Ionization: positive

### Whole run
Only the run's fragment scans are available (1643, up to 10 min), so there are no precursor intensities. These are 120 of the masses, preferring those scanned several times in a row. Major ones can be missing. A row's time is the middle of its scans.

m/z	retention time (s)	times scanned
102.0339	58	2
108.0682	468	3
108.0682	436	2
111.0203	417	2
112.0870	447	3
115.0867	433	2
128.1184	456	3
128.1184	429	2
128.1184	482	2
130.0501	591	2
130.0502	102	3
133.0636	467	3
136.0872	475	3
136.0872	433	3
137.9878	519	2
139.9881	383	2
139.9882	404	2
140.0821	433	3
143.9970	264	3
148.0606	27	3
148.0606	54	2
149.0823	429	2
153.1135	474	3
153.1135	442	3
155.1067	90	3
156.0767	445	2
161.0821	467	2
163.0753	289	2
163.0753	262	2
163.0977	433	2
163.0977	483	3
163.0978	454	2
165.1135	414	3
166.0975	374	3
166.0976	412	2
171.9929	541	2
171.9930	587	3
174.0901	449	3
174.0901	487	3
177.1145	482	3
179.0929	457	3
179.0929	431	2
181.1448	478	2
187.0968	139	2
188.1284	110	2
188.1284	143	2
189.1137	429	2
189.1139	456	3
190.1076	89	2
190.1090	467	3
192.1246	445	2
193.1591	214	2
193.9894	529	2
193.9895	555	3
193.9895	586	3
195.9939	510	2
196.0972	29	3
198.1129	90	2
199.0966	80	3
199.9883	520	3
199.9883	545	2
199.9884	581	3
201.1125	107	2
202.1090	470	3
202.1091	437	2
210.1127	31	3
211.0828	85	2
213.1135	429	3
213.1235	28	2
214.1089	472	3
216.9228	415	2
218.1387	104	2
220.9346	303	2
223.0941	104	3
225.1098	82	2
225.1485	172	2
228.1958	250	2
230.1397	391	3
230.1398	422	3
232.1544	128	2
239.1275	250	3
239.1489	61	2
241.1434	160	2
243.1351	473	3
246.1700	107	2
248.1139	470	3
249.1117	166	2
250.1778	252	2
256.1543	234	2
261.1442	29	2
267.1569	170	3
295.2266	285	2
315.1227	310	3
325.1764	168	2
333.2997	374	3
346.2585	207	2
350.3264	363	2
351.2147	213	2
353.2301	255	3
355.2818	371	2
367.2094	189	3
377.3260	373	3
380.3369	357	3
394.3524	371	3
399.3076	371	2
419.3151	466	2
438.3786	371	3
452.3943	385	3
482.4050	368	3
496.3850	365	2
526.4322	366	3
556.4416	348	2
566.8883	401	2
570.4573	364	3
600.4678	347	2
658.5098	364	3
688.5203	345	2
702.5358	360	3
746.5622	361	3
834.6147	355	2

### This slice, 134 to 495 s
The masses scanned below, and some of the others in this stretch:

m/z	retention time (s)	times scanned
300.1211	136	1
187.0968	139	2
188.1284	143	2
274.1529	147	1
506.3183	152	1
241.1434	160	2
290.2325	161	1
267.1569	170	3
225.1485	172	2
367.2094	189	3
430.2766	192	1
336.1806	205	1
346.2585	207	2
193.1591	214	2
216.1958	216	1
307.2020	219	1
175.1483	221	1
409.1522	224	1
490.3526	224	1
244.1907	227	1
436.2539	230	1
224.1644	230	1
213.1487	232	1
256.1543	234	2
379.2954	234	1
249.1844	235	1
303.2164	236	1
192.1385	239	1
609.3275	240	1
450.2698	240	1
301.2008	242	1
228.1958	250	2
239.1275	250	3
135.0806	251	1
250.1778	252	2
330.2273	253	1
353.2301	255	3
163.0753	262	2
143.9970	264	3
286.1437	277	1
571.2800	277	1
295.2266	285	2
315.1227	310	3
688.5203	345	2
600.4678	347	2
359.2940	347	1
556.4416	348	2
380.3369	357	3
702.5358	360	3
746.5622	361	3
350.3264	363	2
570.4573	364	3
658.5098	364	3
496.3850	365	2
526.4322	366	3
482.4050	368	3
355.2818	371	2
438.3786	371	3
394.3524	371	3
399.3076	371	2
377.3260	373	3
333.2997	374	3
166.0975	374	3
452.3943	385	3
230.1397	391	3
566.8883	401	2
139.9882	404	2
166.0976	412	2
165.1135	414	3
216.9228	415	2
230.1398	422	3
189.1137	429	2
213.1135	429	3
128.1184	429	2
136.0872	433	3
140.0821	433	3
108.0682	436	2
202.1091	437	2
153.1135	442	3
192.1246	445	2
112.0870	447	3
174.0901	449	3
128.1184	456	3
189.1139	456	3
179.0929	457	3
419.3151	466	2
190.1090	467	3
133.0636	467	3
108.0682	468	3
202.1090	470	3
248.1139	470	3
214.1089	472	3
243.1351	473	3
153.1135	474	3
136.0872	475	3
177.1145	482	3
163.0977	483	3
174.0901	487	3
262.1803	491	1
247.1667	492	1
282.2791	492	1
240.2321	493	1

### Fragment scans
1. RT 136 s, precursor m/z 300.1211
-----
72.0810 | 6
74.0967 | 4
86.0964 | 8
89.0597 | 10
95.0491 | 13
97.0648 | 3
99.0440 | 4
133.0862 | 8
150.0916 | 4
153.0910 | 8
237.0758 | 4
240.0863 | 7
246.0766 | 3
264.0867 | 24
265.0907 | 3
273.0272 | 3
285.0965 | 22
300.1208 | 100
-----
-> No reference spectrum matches. No formula scored well. Fragments with one fitting formula: 150.0916 C9H12NO+, 133.0862 C6H13O3+, 99.0440 C5H7O2+, 97.0648 C6H9O+, 95.0491 C6H7O+, 89.0597 C4H9O2+, 86.0964 C5H12N+, 74.0967 C4H12N+, 72.0810 C4H10N+.

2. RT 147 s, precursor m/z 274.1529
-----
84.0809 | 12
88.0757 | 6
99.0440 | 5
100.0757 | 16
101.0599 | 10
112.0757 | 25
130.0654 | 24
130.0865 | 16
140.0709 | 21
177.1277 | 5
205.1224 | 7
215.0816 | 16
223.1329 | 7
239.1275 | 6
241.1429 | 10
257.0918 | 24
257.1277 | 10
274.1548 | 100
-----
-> Ion formula probably C15H20N3O2+. Confidence 0.68.
Fragment ions:
m/z 84.0809 C5H10N+
m/z 88.0757 C4H10NO+
m/z 99.0440 C5H7O2+
m/z 100.0757 C5H10NO+
m/z 101.0599 C5H9O2+
m/z 112.0757 C6H10NO+
m/z 130.0654 C9H8N+
m/z 130.0865 C6H12NO2+
m/z 140.0709 C7H10NO2+
m/z 177.1277 C12H17O+ (loss of C3H3N3O)
m/z 205.1224 C13H17O2+ (loss of C2H3N3)
m/z 215.0816 C12H11N2O2+ (loss of C3H9N)
m/z 257.1277 C15H17N2O2+ (loss of NH3)
m/z 274.1548 precursor

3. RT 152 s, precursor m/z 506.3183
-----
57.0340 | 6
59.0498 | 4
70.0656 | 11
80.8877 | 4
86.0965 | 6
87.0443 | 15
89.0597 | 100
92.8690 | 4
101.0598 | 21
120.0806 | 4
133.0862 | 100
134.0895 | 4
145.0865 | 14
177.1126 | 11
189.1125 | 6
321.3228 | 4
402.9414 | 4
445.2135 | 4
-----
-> Ion C21H48NO12+, likely [M+NH4]+ of C21H44O12; structure open. Confidence 0.96.
Chance of each structure for C21H44O12 [M+NH4]+:
6% OCCOCCOCCOCCOCCOCC(O)COCCOCCOCCOCCO (in silico)
6% OCCOCCOCCOCCOCCOCCOCC(O)COCCOCCOCCO (in silico)
88% not listed
Fragment ions:
m/z 57.0340 C3H5O+
m/z 87.0443 C4H7O2+
m/z 89.0597 C4H9O2+
m/z 101.0598 C5H9O2+
m/z 133.0862 C6H13O3+
m/z 145.0865 C7H13O3+
m/z 177.1126 C8H17O4+
m/z 189.1125 C9H17O4+

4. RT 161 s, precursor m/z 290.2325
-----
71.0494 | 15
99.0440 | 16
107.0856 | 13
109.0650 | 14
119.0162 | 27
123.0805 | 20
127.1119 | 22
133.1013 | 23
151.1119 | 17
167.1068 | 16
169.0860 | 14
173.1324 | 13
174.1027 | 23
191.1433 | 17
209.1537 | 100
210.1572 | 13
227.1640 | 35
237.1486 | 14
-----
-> Ion C15H32NO4+, likely [M+NH4]+ of C15H28O4; structure open. Confidence 0.83.
Fragment ions:
m/z 71.0494 C4H7O+
m/z 99.0440 C5H7O2+
m/z 107.0856 C8H11+
m/z 109.0650 C7H9O+
m/z 123.0805 C8H11O+
m/z 127.1119 C8H15O+
m/z 133.1013 C10H13+
m/z 151.1119 C10H15O+
m/z 173.1324 C13H17+
m/z 191.1433 C13H19O+
m/z 209.1537 C13H21O2+
m/z 227.1640 C13H23O3+

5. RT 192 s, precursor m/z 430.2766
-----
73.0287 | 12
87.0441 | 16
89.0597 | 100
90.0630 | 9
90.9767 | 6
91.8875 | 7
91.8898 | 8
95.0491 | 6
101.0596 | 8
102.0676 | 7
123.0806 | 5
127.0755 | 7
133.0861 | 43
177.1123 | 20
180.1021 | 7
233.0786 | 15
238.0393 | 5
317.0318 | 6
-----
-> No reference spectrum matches. No formula scored well. Fragments with one fitting formula: 133.0861 C6H13O3+, 127.0755 C7H11O2+, 123.0806 C8H11O+, 101.0596 C5H9O2+, 95.0491 C6H7O+, 89.0597 C4H9O2+, 87.0441 C4H7O2+, 73.0287 C3H5O2+.

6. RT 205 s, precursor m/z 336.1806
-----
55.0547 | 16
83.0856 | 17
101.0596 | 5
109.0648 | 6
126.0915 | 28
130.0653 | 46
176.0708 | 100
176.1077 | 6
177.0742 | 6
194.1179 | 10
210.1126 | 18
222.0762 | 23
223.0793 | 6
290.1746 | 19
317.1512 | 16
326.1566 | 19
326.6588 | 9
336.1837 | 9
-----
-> Composition C18H26NO5+; not identified further. A better scan would help confirm this. Confidence 0.93.
Fragment ions:
m/z 55.0547 C4H7+
m/z 83.0856 C6H11+
m/z 101.0596 C5H9O2+
m/z 109.0648 C7H9O+
m/z 126.0915 C7H12NO+
m/z 130.0653 C9H8N+
m/z 176.0708 C10H10NO2+
m/z 176.1077 C11H14NO+
m/z 194.1179 C11H16NO2+
m/z 210.1126 C11H16NO3+
m/z 222.0762 C11H12NO4+
m/z 290.1746 C17H24NO3+ (loss of CH2O2)
m/z 336.1837 precursor

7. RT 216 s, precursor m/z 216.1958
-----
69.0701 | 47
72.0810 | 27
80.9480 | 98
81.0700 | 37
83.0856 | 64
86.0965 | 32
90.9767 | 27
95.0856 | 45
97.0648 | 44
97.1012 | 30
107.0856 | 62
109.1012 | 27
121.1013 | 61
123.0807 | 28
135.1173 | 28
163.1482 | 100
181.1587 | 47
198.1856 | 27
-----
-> Composition C12H26NO2+; not identified further. Confidence 1.00.
Fragment ions:
m/z 69.0701 C5H9+
m/z 81.0700 C6H9+
m/z 83.0856 C6H11+
m/z 95.0856 C7H11+
m/z 97.0648 C6H9O+
m/z 97.1012 C7H13+
m/z 107.0856 C8H11+
m/z 109.1012 C8H13+
m/z 121.1013 C9H13+
m/z 135.1173 C10H15+
m/z 163.1482 C12H19+ (loss of 2 H2O + NH3)
m/z 181.1587 C12H21O+ (loss of H2O + NH3)
m/z 198.1856 C12H24NO+ (loss of H2O)

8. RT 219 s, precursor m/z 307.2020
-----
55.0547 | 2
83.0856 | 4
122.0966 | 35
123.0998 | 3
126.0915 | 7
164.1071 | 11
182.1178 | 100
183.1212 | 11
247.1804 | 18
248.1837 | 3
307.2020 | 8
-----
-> Ion formula probably C17H27N2O3+. Confidence 0.51.
Fragment ions:
m/z 122.0966 C8H12N+
m/z 126.0915 C7H12NO+
m/z 164.1071 C10H14NO+
m/z 182.1178 C10H16NO2+
m/z 247.1804 C15H23N2O+ (loss of C2H4O2)
m/z 307.2020 precursor

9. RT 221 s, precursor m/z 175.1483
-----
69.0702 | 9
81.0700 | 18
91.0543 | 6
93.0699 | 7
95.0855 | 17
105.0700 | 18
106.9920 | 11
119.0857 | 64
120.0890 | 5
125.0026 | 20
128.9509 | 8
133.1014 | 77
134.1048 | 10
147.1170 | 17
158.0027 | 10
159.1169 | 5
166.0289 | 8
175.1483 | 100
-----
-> Composition C13H19+; not identified further. Confidence 1.00.
Fragment ions:
m/z 69.0702 C5H9+
m/z 81.0700 C6H9+ (loss of C7H10)
m/z 91.0543 C7H7+ (loss of C6H12)
m/z 93.0699 C7H9+ (loss of C6H10)
m/z 95.0855 C7H11+ (loss of C6H8)
m/z 105.0700 C8H9+ (loss of C5H10)
m/z 119.0857 C9H11+ (loss of C4H8)
m/z 133.1014 C10H13+ (loss of C3H6)
m/z 147.1170 C11H15+ (loss of C2H4)
m/z 159.1169 C12H15+ (loss of CH4)
m/z 175.1483 precursor

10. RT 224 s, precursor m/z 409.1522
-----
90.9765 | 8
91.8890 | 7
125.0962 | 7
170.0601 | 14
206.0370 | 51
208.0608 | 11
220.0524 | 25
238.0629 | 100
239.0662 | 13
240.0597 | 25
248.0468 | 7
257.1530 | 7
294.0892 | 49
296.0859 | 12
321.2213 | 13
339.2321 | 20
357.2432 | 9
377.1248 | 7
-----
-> [M+H]+ of C20H25ClN2O5. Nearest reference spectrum amlodipine, CCOC(=O)C1=C(COCCN)NC(C)=C(C(=O)OC)C1c1ccccc1Cl; the fit is partial, so an isomer is as likely. Alternative with the same formula: CCOC(=O)C1=C(COCCN)N=C(C)C(C(=O)OC)C1c1ccccc1Cl.
Fragment ions:
m/z 170.0601 C11H8NO+
m/z 206.0370 C11H9ClNO+
m/z 208.0608 C10H10NO4+
m/z 220.0524 C12H11ClNO+
m/z 238.0629 C12H13ClNO2+
m/z 248.0468 C13H11ClNO2+
m/z 294.0892 C15H17ClNO3+

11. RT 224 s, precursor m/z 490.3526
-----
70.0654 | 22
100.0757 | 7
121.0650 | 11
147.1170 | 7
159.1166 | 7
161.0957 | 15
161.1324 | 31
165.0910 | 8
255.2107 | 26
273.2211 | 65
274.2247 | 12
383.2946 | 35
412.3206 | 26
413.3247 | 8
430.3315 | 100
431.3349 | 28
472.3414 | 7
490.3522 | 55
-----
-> Composition C29H48NO5+; not identified further. Confidence 1.00.
Fragment ions:
m/z 70.0654 C4H8N+
m/z 100.0757 C5H10NO+
m/z 121.0650 C8H9O+
m/z 147.1170 C11H15+
m/z 159.1166 C12H15+
m/z 161.0957 C11H13O+
m/z 161.1324 C12H17+
m/z 165.0910 C10H13O2+
m/z 255.2107 C19H27+
m/z 273.2211 C19H29O+
m/z 383.2946 C26H39O2+
m/z 412.3206 C27H42NO2+ (loss of C2H6O3)
m/z 430.3315 C27H44NO3+ (loss of C2H4O2)
m/z 472.3414 C29H46NO4+ (loss of H2O)
m/z 490.3522 precursor

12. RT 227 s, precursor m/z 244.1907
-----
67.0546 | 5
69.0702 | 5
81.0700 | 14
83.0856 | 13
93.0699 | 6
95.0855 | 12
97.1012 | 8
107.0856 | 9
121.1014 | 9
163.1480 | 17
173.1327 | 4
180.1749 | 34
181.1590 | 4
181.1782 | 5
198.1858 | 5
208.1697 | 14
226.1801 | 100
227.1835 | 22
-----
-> Ion C13H26NO3+, likely [M+H]+ of C13H25NO3; structure open. Confidence 0.97.
Chance of each structure for C13H25NO3 [M+H]+:
21% 13-amino-13-oxotridecanoic acid, NC(=O)CCCCCCCCCCCC(=O)O (in silico)
79% not listed
Fragment ions:
m/z 67.0546 C5H7+
m/z 69.0702 C5H9+
m/z 81.0700 C6H9+
m/z 83.0856 C6H11+
m/z 93.0699 C7H9+
m/z 95.0855 C7H11+
m/z 97.1012 C7H13+
m/z 107.0856 C8H11+
m/z 121.1014 C9H13+
m/z 163.1480 C12H19+
m/z 173.1327 C13H17+
m/z 180.1749 C12H22N+ (loss of CH2O2 + H2O)
m/z 181.1590 C12H21O+ (loss of CH5NO2)
m/z 198.1858 C12H24NO+ (loss of CH2O2)
m/z 208.1697 C13H22NO+ (loss of 2 H2O)
m/z 226.1801 C13H24NO2+ (loss of H2O)

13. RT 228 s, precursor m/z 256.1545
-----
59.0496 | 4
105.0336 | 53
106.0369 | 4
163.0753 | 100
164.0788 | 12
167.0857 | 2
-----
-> Composition C13H22NO4+; not identified further. Confidence 1.00.
Fragment ions:
m/z 59.0496 C3H7O+
m/z 105.0336 C7H5O+
m/z 163.0753 C10H11O2+

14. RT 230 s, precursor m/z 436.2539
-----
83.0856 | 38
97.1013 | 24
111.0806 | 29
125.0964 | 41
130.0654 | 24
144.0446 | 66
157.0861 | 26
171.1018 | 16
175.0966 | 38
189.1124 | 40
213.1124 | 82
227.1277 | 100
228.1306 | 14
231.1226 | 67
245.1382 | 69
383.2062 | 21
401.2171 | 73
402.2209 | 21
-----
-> Composition C20H38NO9+; not identified further. Confidence 0.99. Likely class: Glycerolipids.
Fragment ions:
m/z 83.0856 C6H11+
m/z 97.1013 C7H13+
m/z 111.0806 C7H11O+
m/z 125.0964 C8H13O+
m/z 157.0861 C8H13O3+
m/z 171.1018 C9H15O3+
m/z 175.0966 C8H15O4+
m/z 189.1124 C9H17O4+
m/z 213.1124 C11H17O4+
m/z 227.1277 C12H19O4+
m/z 231.1226 C11H19O5+
m/z 245.1382 C12H21O5+
m/z 383.2062 C20H31O7+ (loss of 2 H2O + NH3)
m/z 401.2171 C20H33O8+ (loss of H2O + NH3)

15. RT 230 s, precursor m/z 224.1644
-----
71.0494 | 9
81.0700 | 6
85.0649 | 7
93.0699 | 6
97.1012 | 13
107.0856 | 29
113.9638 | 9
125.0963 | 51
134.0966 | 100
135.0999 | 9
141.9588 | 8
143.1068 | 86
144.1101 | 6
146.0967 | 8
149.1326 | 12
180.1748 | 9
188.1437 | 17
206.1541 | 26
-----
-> Composition C13H22NO2+; not identified further. Confidence 1.00.
Fragment ions:
m/z 71.0494 C4H7O+
m/z 81.0700 C6H9+
m/z 85.0649 C5H9O+
m/z 93.0699 C7H9+
m/z 97.1012 C7H13+
m/z 107.0856 C8H11+
m/z 125.0963 C8H13O+ (loss of C5H9NO)
m/z 134.0966 C9H12N+ (loss of C4H10O2)
m/z 143.1068 C8H15O2+ (loss of C5H7N)
m/z 146.0967 C10H12N+
m/z 149.1326 C11H17+ (loss of C2H5NO2)
m/z 180.1748 C12H22N+ (loss of CO2)
m/z 188.1437 C13H18N+ (loss of 2 H2O)
m/z 206.1541 C13H20NO+ (loss of H2O)

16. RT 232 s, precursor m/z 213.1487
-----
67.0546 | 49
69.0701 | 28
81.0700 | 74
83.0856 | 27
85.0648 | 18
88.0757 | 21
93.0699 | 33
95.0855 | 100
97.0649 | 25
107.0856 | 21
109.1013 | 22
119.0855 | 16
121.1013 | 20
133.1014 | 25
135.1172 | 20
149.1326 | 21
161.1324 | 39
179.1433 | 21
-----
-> Composition C12H21O3+; not identified further. Confidence 1.00.
Fragment ions:
m/z 67.0546 C5H7+
m/z 69.0701 C5H9+
m/z 81.0700 C6H9+
m/z 83.0856 C6H11+
m/z 85.0648 C5H9O+
m/z 93.0699 C7H9+
m/z 95.0855 C7H11+
m/z 97.0649 C6H9O+
m/z 107.0856 C8H11+
m/z 109.1013 C8H13+
m/z 119.0855 C9H11+
m/z 121.1013 C9H13+ (loss of C3H8O3)
m/z 133.1014 C10H13+
m/z 135.1172 C10H15+ (loss of C2H6O3)
m/z 149.1326 C11H17+ (loss of CH2O2 + H2O)

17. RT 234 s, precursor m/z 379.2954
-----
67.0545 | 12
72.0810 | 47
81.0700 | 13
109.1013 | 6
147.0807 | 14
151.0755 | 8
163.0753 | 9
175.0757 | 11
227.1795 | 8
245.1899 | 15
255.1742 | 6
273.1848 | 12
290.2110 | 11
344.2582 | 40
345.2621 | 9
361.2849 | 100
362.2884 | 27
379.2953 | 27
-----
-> Ion C22H39N2O3+, likely [M+H]+ of C22H38N2O3; structure open. Confidence 0.89.
Fragment ions:
m/z 67.0545 C5H7+
m/z 72.0810 C4H10N+
m/z 81.0700 C6H9+
m/z 109.1013 C8H13+
m/z 147.0807 C10H11O+
m/z 151.0755 C9H11O2+
m/z 163.0753 C10H11O2+
m/z 175.0757 C11H11O2+
m/z 245.1899 C17H25O+
m/z 290.2110 C18H28NO2+ (loss of C4H11NO)
m/z 344.2582 C22H34NO2+ (loss of H2O + NH3)
m/z 361.2849 C22H37N2O2+ (loss of H2O)
m/z 379.2953 precursor

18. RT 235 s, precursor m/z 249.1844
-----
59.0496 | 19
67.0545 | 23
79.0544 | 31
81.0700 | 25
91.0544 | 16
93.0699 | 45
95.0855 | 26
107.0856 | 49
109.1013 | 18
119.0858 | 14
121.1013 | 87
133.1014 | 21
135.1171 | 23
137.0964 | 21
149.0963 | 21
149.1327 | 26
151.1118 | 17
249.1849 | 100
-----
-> Composition C16H25O2+; not identified further. Confidence 1.00.
Fragment ions:
m/z 59.0496 C3H7O+
m/z 67.0545 C5H7+
m/z 79.0544 C6H7+
m/z 81.0700 C6H9+
m/z 91.0544 C7H7+
m/z 93.0699 C7H9+
m/z 95.0855 C7H11+
m/z 107.0856 C8H11+
m/z 109.1013 C8H13+
m/z 119.0858 C9H11+
m/z 121.1013 C9H13+
m/z 133.1014 C10H13+
m/z 135.1171 C10H15+
m/z 137.0964 C9H13O+
m/z 149.0963 C10H13O+
m/z 149.1327 C11H17+
m/z 151.1118 C10H15O+ (loss of C6H10O)
m/z 249.1849 precursor

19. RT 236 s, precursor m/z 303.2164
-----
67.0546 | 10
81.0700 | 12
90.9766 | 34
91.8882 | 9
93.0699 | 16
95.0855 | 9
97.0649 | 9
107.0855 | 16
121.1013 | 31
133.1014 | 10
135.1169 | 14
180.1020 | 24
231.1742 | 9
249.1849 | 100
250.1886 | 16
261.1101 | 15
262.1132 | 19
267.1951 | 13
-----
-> Ion C16H31O5+, likely [M+H]+ of C16H30O5; structure open. Confidence 0.94.
Fragment ions:
m/z 67.0546 C5H7+
m/z 81.0700 C6H9+
m/z 93.0699 C7H9+
m/z 95.0855 C7H11+
m/z 97.0649 C6H9O+
m/z 107.0855 C8H11+
m/z 121.1013 C9H13+
m/z 133.1014 C10H13+
m/z 135.1169 C10H15+
m/z 231.1742 C16H23O+
m/z 249.1849 C16H25O2+ (loss of 3 H2O)
m/z 267.1951 C16H27O3+ (loss of 2 H2O)

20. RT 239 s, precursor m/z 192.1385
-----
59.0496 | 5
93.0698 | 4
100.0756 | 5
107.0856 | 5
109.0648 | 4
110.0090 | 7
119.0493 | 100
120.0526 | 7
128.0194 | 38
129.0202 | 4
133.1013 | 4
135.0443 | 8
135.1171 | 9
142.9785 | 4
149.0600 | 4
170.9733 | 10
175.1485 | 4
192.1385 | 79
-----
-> Composition C12H18NO+; not identified further. Confidence 1.00. Likely class: Benzene and substituted derivatives.
Fragment ions:
m/z 59.0496 C3H7O+
m/z 100.0756 C5H10NO+ (loss of C7H8)
m/z 107.0856 C8H11+ (loss of C4H7NO)
m/z 119.0493 C8H7O+ (loss of C4H11N)
m/z 133.1013 C10H13+ (loss of C2H5NO)
m/z 135.1171 C10H15+ (loss of C2H3NO)
m/z 192.1385 precursor

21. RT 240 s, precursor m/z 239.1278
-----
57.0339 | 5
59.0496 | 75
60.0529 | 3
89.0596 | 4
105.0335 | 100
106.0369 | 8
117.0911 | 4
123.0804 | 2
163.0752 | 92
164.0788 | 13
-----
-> Ion C13H19O4+, likely [M+H]+ of C13H18O4; structure open. Confidence 0.97. Likely class: Benzene and substituted derivatives.
Chance of each structure for C13H18O4 [M+H]+:
10% 1-(2-hydroxypropoxy)propan-2-yl benzoate, CC(O)COCC(C)OC(=O)c1ccccc1
90% not listed
Fragment ions:
m/z 57.0339 C3H5O+
m/z 59.0496 C3H7O+
m/z 105.0335 C7H5O+
m/z 163.0752 C10H11O2+ (loss of C3H8O2)

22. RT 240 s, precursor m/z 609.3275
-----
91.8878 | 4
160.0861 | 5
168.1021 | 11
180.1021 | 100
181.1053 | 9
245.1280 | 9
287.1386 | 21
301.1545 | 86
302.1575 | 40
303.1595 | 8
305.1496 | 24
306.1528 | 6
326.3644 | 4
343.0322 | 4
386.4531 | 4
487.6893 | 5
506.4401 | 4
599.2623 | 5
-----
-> Ion C33H45N4O7+, likely [M+H]+ of C33H44N4O7; structure open. Confidence 0.94.
Fragment ions:
m/z 160.0861 C9H10N3+
m/z 168.1021 C9H14NO2+
m/z 180.1021 C10H14NO2+
m/z 245.1280 C14H17N2O2+
m/z 287.1386 C16H19N2O3+
m/z 301.1545 C17H21N2O3+
m/z 305.1496 C16H21N2O4+

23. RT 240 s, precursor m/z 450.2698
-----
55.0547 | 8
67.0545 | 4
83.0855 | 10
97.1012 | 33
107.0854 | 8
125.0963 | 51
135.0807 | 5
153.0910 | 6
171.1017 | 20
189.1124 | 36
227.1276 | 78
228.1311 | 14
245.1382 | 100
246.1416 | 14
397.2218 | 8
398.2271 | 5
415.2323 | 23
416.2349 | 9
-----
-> Ion formula probably C21H40NO9+.
Fragment ions:
m/z 55.0547 C4H7+
m/z 67.0545 C5H7+
m/z 83.0855 C6H11+
m/z 97.1012 C7H13+
m/z 107.0854 C8H11+
m/z 125.0963 C8H13O+
m/z 135.0807 C9H11O+
m/z 153.0910 C9H13O2+
m/z 171.1017 C9H15O3+
m/z 189.1124 C9H17O4+
m/z 227.1276 C12H19O4+
m/z 245.1382 C12H21O5+
m/z 397.2218 C21H33O7+ (loss of 2 H2O + NH3)
m/z 415.2323 C21H35O8+ (loss of H2O + NH3)

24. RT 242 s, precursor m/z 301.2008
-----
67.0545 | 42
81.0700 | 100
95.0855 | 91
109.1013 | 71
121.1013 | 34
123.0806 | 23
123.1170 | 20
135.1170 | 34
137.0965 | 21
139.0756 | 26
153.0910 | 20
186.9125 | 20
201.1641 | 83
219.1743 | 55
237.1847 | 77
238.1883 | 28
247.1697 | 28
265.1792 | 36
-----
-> Level 3: related to the [M+H]+ ion of a known compound, O=C(O)CCCCCCCCCCC(=O)CCCCC(=O)O, with -CH2 (-14.0157 Da). So [M+H]+ of C16H28O5. Treat the relationship as a lead only.
Fragment ions:
m/z 67.0545 C5H7+
m/z 81.0700 C6H9+
m/z 95.0855 C7H11+
m/z 109.1013 C8H13+
m/z 121.1013 C9H13+
m/z 123.0806 C8H11O+
m/z 123.1170 C9H15+
m/z 135.1170 C10H15+
m/z 137.0965 C9H13O+
m/z 201.1641 C15H21+
m/z 219.1743 C15H23O+
m/z 237.1847 C15H25O2+ (loss of CH2O2 + H2O)
m/z 247.1697 C16H23O2+ (loss of 3 H2O)
m/z 265.1792 C16H25O3+ (loss of 2 H2O)

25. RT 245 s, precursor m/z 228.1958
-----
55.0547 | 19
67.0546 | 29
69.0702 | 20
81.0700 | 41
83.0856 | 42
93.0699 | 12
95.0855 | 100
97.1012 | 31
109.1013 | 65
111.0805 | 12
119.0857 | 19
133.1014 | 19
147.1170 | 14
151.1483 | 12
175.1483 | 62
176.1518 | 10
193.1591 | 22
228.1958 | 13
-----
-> Composition C13H26NO2+; not identified further. Confidence 1.00. Likely class: Fatty Acyls.
Fragment ions:
m/z 55.0547 C4H7+
m/z 67.0546 C5H7+
m/z 69.0702 C5H9+
m/z 81.0700 C6H9+
m/z 83.0856 C6H11+
m/z 93.0699 C7H9+
m/z 95.0855 C7H11+
m/z 97.1012 C7H13+
m/z 109.1013 C8H13+
m/z 111.0805 C7H11O+
m/z 119.0857 C9H11+
m/z 133.1014 C10H13+
m/z 147.1170 C11H15+
m/z 151.1483 C11H19+ (loss of C2H7NO2)
m/z 175.1483 C13H19+ (loss of 2 H2O + NH3)
m/z 193.1591 C13H21O+ (loss of H2O + NH3)
m/z 228.1958 precursor

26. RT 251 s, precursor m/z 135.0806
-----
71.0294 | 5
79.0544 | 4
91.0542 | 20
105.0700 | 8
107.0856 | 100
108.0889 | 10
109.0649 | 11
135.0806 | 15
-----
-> Composition C9H11O+; not identified further. Confidence 1.00. Likely class: Benzene and substituted derivatives.
Fragment ions:
m/z 79.0544 C6H7+ (loss of C3H4O)
m/z 91.0542 C7H7+ (loss of C2H4O)
m/z 105.0700 C8H9+ (loss of CH2O)
m/z 107.0856 C8H11+ (loss of CO)
m/z 109.0649 C7H9O+ (loss of C2H2)
m/z 135.0806 precursor

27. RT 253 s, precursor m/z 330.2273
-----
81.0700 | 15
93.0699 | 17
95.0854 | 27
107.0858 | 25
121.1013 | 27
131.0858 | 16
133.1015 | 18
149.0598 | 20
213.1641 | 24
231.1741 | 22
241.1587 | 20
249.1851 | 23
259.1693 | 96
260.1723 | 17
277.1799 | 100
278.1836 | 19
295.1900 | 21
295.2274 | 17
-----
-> Ion C17H32NO5+, likely [M+NH4]+ of C17H28O5; structure open. Confidence 0.87.
Fragment ions:
m/z 81.0700 C6H9+
m/z 93.0699 C7H9+
m/z 95.0854 C7H11+
m/z 107.0858 C8H11+
m/z 121.1013 C9H13+
m/z 131.0858 C10H11+
m/z 133.1015 C10H13+
m/z 149.0598 C9H9O2+
m/z 213.1641 C16H21+
m/z 231.1741 C16H23O+
m/z 241.1587 C17H21O+
m/z 249.1851 C16H25O2+
m/z 259.1693 C17H23O2+
m/z 277.1799 C17H25O3+ (loss of 2 H2O + NH3)
m/z 295.1900 C17H27O4+ (loss of H2O + NH3)

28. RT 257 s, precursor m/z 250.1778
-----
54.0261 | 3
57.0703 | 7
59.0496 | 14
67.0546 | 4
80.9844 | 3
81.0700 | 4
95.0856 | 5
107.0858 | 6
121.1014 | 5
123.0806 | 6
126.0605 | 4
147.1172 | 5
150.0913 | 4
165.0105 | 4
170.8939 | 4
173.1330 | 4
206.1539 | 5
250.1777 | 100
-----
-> [M+Na]+ of C13H25NO2; a weak lead is 13-aminotridec-8-enoic acid, NCCCCC=CCCCCCCC(=O)O or something close to it. Another ion of the same compound would help confirm this. Confidence 0.62.
Fragment ions:
m/z 57.0703 C4H9+
m/z 59.0496 C3H7O+
m/z 67.0546 C5H7+
m/z 81.0700 C6H9+
m/z 95.0856 C7H11+
m/z 107.0858 C8H11+
m/z 121.1014 C9H13+
m/z 123.0806 C8H11O+
m/z 147.1172 C11H15+
m/z 173.1330 C13H17+
m/z 250.1777 precursor

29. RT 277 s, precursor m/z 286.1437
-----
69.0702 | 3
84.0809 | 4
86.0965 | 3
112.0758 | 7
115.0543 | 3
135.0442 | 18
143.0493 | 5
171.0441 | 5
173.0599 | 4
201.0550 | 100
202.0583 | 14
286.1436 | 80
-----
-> C17H19NO3, seen as [M+H]+. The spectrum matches Piperine, O=C(C=CC=Cc1ccc2c(c1)OCO2)N1CCCCC1 (MSI level 2).
Fragment ions:
m/z 69.0702 C5H9+
m/z 84.0809 C5H10N+ tetrahydropyridinium (piperidine type)
m/z 86.0965 C5H12N+ (*N1CCCCC1)
m/z 112.0758 C6H10NO+ (*C(=O)N1CCCCC1)
m/z 115.0543 C9H7+
m/z 135.0442 C8H7O2+
m/z 143.0493 C10H7O+
m/z 171.0441 C11H7O2+
m/z 173.0599 C11H9O2+ (*C=CC=Cc1ccc2c(c1)OCO2)
m/z 201.0550 C12H9O3+ (*C(=O)C=CC=Cc1ccc2c(c1)OCO2)
m/z 286.1436 precursor

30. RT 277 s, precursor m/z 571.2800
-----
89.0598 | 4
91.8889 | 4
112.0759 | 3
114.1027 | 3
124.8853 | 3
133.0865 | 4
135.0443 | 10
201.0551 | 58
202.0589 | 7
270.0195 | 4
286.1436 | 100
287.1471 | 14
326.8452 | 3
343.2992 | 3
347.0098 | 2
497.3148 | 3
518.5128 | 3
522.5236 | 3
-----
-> Comes out with scan 29, and the two masses fit one molecule, C17H19NO3, as [M+H]+ there and [2M+H]+ here. That would make the ion C34H39N2O6+.
Fragment ions:
m/z 135.0443 C8H7O2+
m/z 201.0551 C12H9O3+
m/z 286.1436 C17H20NO3+

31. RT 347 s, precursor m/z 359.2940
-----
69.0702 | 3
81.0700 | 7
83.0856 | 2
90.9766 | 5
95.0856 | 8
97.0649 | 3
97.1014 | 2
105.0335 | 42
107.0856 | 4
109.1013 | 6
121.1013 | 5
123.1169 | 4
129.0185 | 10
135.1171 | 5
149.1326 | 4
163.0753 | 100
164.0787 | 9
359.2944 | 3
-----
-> Composition C24H39O2+; not identified further. Confidence 0.98.
Chance of each structure for C24H38O2 [M+H]+:
45% 1-Phenyloctadecane-1,3-dione, CCCCCCCCCCCCCCCC(=O)CC(=O)c1ccccc1
4% [(E)-heptadec-1-enyl] benzoate, CCCCCCCCCCCCCCCC=COC(=O)c1ccccc1
51% not listed
Fragment ions:
m/z 81.0700 C6H9+
m/z 95.0856 C7H11+
m/z 105.0335 C7H5O+
m/z 109.1013 C8H13+
m/z 121.1013 C9H13+
m/z 123.1169 C9H15+
m/z 135.1171 C10H15+
m/z 149.1326 C11H17+
m/z 163.0753 C10H11O2+
m/z 359.2944 precursor

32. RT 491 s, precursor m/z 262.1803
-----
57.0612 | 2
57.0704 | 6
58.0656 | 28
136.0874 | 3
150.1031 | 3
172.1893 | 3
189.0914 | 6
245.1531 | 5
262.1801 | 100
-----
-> Composition C16H24NO2+; not identified further. Confidence 1.00.
Fragment ions:
m/z 57.0704 C4H9+
m/z 58.0656 C3H8N+
m/z 136.0874 C9H12O+•
m/z 150.1031 C10H14O+•
m/z 189.0914 C12H13O2+ (loss of C4H11N)
m/z 245.1531 C16H21O2+ (loss of NH3)
m/z 262.1801 precursor

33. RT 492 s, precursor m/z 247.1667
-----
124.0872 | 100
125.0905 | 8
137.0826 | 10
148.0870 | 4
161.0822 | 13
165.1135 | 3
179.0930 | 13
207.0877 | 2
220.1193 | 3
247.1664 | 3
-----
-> Composition C12H19N6+; not identified further. Confidence 0.97.
Fragment ions:
m/z 124.0872 C6H10N3+
m/z 137.0826 C6H9N4+
m/z 161.0822 C8H9N4+ (loss of C4H10N2)
m/z 247.1664 precursor

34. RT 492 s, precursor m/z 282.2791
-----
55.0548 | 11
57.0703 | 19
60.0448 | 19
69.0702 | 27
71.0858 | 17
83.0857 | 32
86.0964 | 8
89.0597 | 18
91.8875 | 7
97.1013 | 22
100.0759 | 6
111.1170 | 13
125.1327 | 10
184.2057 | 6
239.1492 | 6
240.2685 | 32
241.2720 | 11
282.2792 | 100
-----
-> Composition C18H36NO+; not identified further. Confidence 1.00.
Chance of each structure:
43% N-[(E)-hexadec-2-enyl]acetamide, CCCCCCCCCCCCCC=CCNC(C)=O as [M+H]+
8% N-[(2S,3R)-3-hydroxyhexadecan-2-yl]acetamide, CCCCCCCCCCCCCC(O)C(C)NC(C)=O as [M+H-H2O]+
49% not listed
Fragment ions:
m/z 55.0548 C4H7+
m/z 57.0703 C4H9+
m/z 60.0448 C2H6NO+
m/z 69.0702 C5H9+
m/z 71.0858 C5H11+
m/z 83.0857 C6H11+
m/z 86.0964 C5H12N+
m/z 97.1013 C7H13+
m/z 100.0759 C5H10NO+
m/z 111.1170 C8H15+
m/z 125.1327 C9H17+
m/z 184.2057 C12H26N+ (loss of C6H10O)
m/z 240.2685 C16H34N+ (loss of C2H2O)
m/z 282.2792 precursor

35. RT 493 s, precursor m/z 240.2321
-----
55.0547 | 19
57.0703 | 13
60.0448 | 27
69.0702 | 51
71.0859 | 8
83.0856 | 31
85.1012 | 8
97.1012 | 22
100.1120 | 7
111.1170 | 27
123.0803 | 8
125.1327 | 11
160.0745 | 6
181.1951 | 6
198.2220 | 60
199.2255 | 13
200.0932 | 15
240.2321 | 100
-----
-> Composition C15H30NO+; not identified further. Confidence 0.99.
Fragment ions:
m/z 55.0547 C4H7+
m/z 57.0703 C4H9+
m/z 60.0448 C2H6NO+
m/z 69.0702 C5H9+
m/z 71.0859 C5H11+
m/z 83.0856 C6H11+
m/z 85.1012 C6H13+
m/z 97.1012 C7H13+
m/z 100.1120 C6H14N+
m/z 111.1170 C8H15+
m/z 123.0803 C8H11O+
m/z 125.1327 C9H17+
m/z 181.1951 C13H25+ (loss of C2H5NO)
m/z 198.2220 C13H28N+ (loss of C2H2O)
m/z 240.2321 precursor

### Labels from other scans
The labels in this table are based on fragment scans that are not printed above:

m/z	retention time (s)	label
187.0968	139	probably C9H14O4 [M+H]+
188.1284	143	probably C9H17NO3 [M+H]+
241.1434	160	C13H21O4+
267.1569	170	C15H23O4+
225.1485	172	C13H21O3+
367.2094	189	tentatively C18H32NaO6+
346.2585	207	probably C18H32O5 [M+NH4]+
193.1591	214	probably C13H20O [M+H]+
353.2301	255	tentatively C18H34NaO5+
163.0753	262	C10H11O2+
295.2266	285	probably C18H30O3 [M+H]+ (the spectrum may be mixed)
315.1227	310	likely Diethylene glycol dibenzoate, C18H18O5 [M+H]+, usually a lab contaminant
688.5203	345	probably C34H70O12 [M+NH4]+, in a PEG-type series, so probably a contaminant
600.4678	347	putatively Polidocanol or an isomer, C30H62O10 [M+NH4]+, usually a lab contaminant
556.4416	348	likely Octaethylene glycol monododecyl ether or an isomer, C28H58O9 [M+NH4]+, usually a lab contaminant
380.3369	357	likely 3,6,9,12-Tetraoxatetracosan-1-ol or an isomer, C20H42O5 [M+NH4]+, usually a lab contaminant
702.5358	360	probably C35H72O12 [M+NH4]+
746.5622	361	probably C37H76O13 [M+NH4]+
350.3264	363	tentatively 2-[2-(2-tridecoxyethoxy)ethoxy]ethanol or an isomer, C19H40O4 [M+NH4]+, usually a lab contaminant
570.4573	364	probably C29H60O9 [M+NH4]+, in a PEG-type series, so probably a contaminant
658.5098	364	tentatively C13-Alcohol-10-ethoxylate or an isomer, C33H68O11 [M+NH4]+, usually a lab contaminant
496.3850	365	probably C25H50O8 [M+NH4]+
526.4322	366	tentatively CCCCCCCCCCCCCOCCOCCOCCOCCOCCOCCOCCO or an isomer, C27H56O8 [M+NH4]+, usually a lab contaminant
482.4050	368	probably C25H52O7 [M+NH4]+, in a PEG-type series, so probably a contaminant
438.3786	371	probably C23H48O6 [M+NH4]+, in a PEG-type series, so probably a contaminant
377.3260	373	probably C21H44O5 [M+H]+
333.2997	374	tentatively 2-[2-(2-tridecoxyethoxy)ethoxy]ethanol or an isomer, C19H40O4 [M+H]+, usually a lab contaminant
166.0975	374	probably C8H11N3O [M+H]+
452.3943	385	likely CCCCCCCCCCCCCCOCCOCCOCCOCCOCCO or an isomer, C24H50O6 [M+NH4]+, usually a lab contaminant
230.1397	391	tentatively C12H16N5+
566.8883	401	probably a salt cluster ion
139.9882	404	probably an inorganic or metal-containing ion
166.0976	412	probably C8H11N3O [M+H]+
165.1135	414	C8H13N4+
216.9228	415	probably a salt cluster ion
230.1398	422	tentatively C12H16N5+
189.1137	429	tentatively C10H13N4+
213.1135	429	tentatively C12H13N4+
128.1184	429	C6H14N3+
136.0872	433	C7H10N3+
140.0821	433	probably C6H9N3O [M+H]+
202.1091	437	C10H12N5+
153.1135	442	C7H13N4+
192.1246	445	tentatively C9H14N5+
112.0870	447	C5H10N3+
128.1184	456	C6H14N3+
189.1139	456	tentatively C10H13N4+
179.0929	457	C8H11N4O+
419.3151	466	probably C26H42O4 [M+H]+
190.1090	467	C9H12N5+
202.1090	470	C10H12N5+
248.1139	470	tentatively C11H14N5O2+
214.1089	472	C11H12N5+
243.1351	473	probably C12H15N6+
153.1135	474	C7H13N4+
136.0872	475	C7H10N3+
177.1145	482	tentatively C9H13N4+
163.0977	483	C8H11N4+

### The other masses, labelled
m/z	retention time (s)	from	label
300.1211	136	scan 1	unassigned
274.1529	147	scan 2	tentatively C15H20N3O2+
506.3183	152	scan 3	probably C21H44O12 [M+NH4]+, in a PEG-type series, so probably a contaminant
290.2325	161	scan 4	probably C15H28O4 [M+NH4]+
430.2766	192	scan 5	unassigned
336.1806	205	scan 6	probably C18H26NO5+
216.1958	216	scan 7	C12H26NO2+
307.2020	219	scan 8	tentatively C17H27N2O3+
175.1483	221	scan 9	C13H19+
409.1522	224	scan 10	tentatively amlodipine or an isomer, C20H25ClN2O5 [M+H]+
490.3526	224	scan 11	C29H48NO5+
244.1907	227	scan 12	probably C13H25NO3 [M+H]+
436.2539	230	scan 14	C20H38NO9+
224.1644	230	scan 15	C13H22NO2+
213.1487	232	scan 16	C12H21O3+
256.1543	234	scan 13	C13H22NO4+
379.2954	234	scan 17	probably C22H38N2O3 [M+H]+
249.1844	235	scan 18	C16H25O2+
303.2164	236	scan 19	probably C16H30O5 [M+H]+
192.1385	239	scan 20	C12H18NO+
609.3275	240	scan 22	probably C33H44N4O7 [M+H]+
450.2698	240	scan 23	tentatively C21H40NO9+
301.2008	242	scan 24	probably C16H28O5 [M+H]+
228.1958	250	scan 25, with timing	probably [M+H]+ of the molecule that gives 250.1778 (tentatively 13-aminotridec-8-enoic acid or an isomer)
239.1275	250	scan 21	probably C13H18O4 [M+H]+
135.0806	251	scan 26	C9H11O+
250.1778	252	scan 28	tentatively 13-aminotridec-8-enoic acid or an isomer, C13H25NO2 [M+Na]+
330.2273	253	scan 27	probably C17H28O5 [M+NH4]+
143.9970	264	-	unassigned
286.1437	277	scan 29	putatively Piperine, C17H19NO3 [M+H]+
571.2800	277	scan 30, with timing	probably [2M+H]+ of the molecule that gives 286.1437 (putatively Piperine)
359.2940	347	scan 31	C24H39O2+
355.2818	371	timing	probably [M+Na]+ of the molecule that gives 333.2997 (tentatively 2-[2-(2-tridecoxyethoxy)ethoxy]ethanol or an isomer), usually a lab contaminant
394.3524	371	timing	probably [M+NH4]+ of the molecule that gives 377.3260 (C21H44O5)
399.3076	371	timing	probably [M+Na]+ of the molecule that gives 377.3260 (C21H44O5)
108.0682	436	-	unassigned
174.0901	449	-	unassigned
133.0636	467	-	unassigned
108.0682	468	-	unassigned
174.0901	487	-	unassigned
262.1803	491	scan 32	C16H24NO2+
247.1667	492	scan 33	C12H19N6+
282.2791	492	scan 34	C18H36NO+
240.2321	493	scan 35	C15H30NO+

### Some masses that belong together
- At 252 s, 2 masses probably come from one molecule, tentatively 13-aminotridec-8-enoic acid or an isomer (C13H25NO2): 250.1778 [M+Na]+ and 228.1958 [M+H]+.
- At 277 s, 2 masses probably come from one molecule, putatively Piperine (C17H19NO3): 286.1437 [M+H]+ and 571.2800 [2M+H]+.
- At 373 s, 3 masses probably come from one molecule, C21H44O5: 377.3260 [M+H]+, 399.3076 [M+Na]+ and 394.3524 [M+NH4]+.
- At 374 s, 2 masses probably come from one molecule, tentatively 2-[2-(2-tridecoxyethoxy)ethoxy]ethanol or an isomer (C19H40O4), usually a lab contaminant: 333.2997 [M+H]+ and 355.2818 [M+Na]+.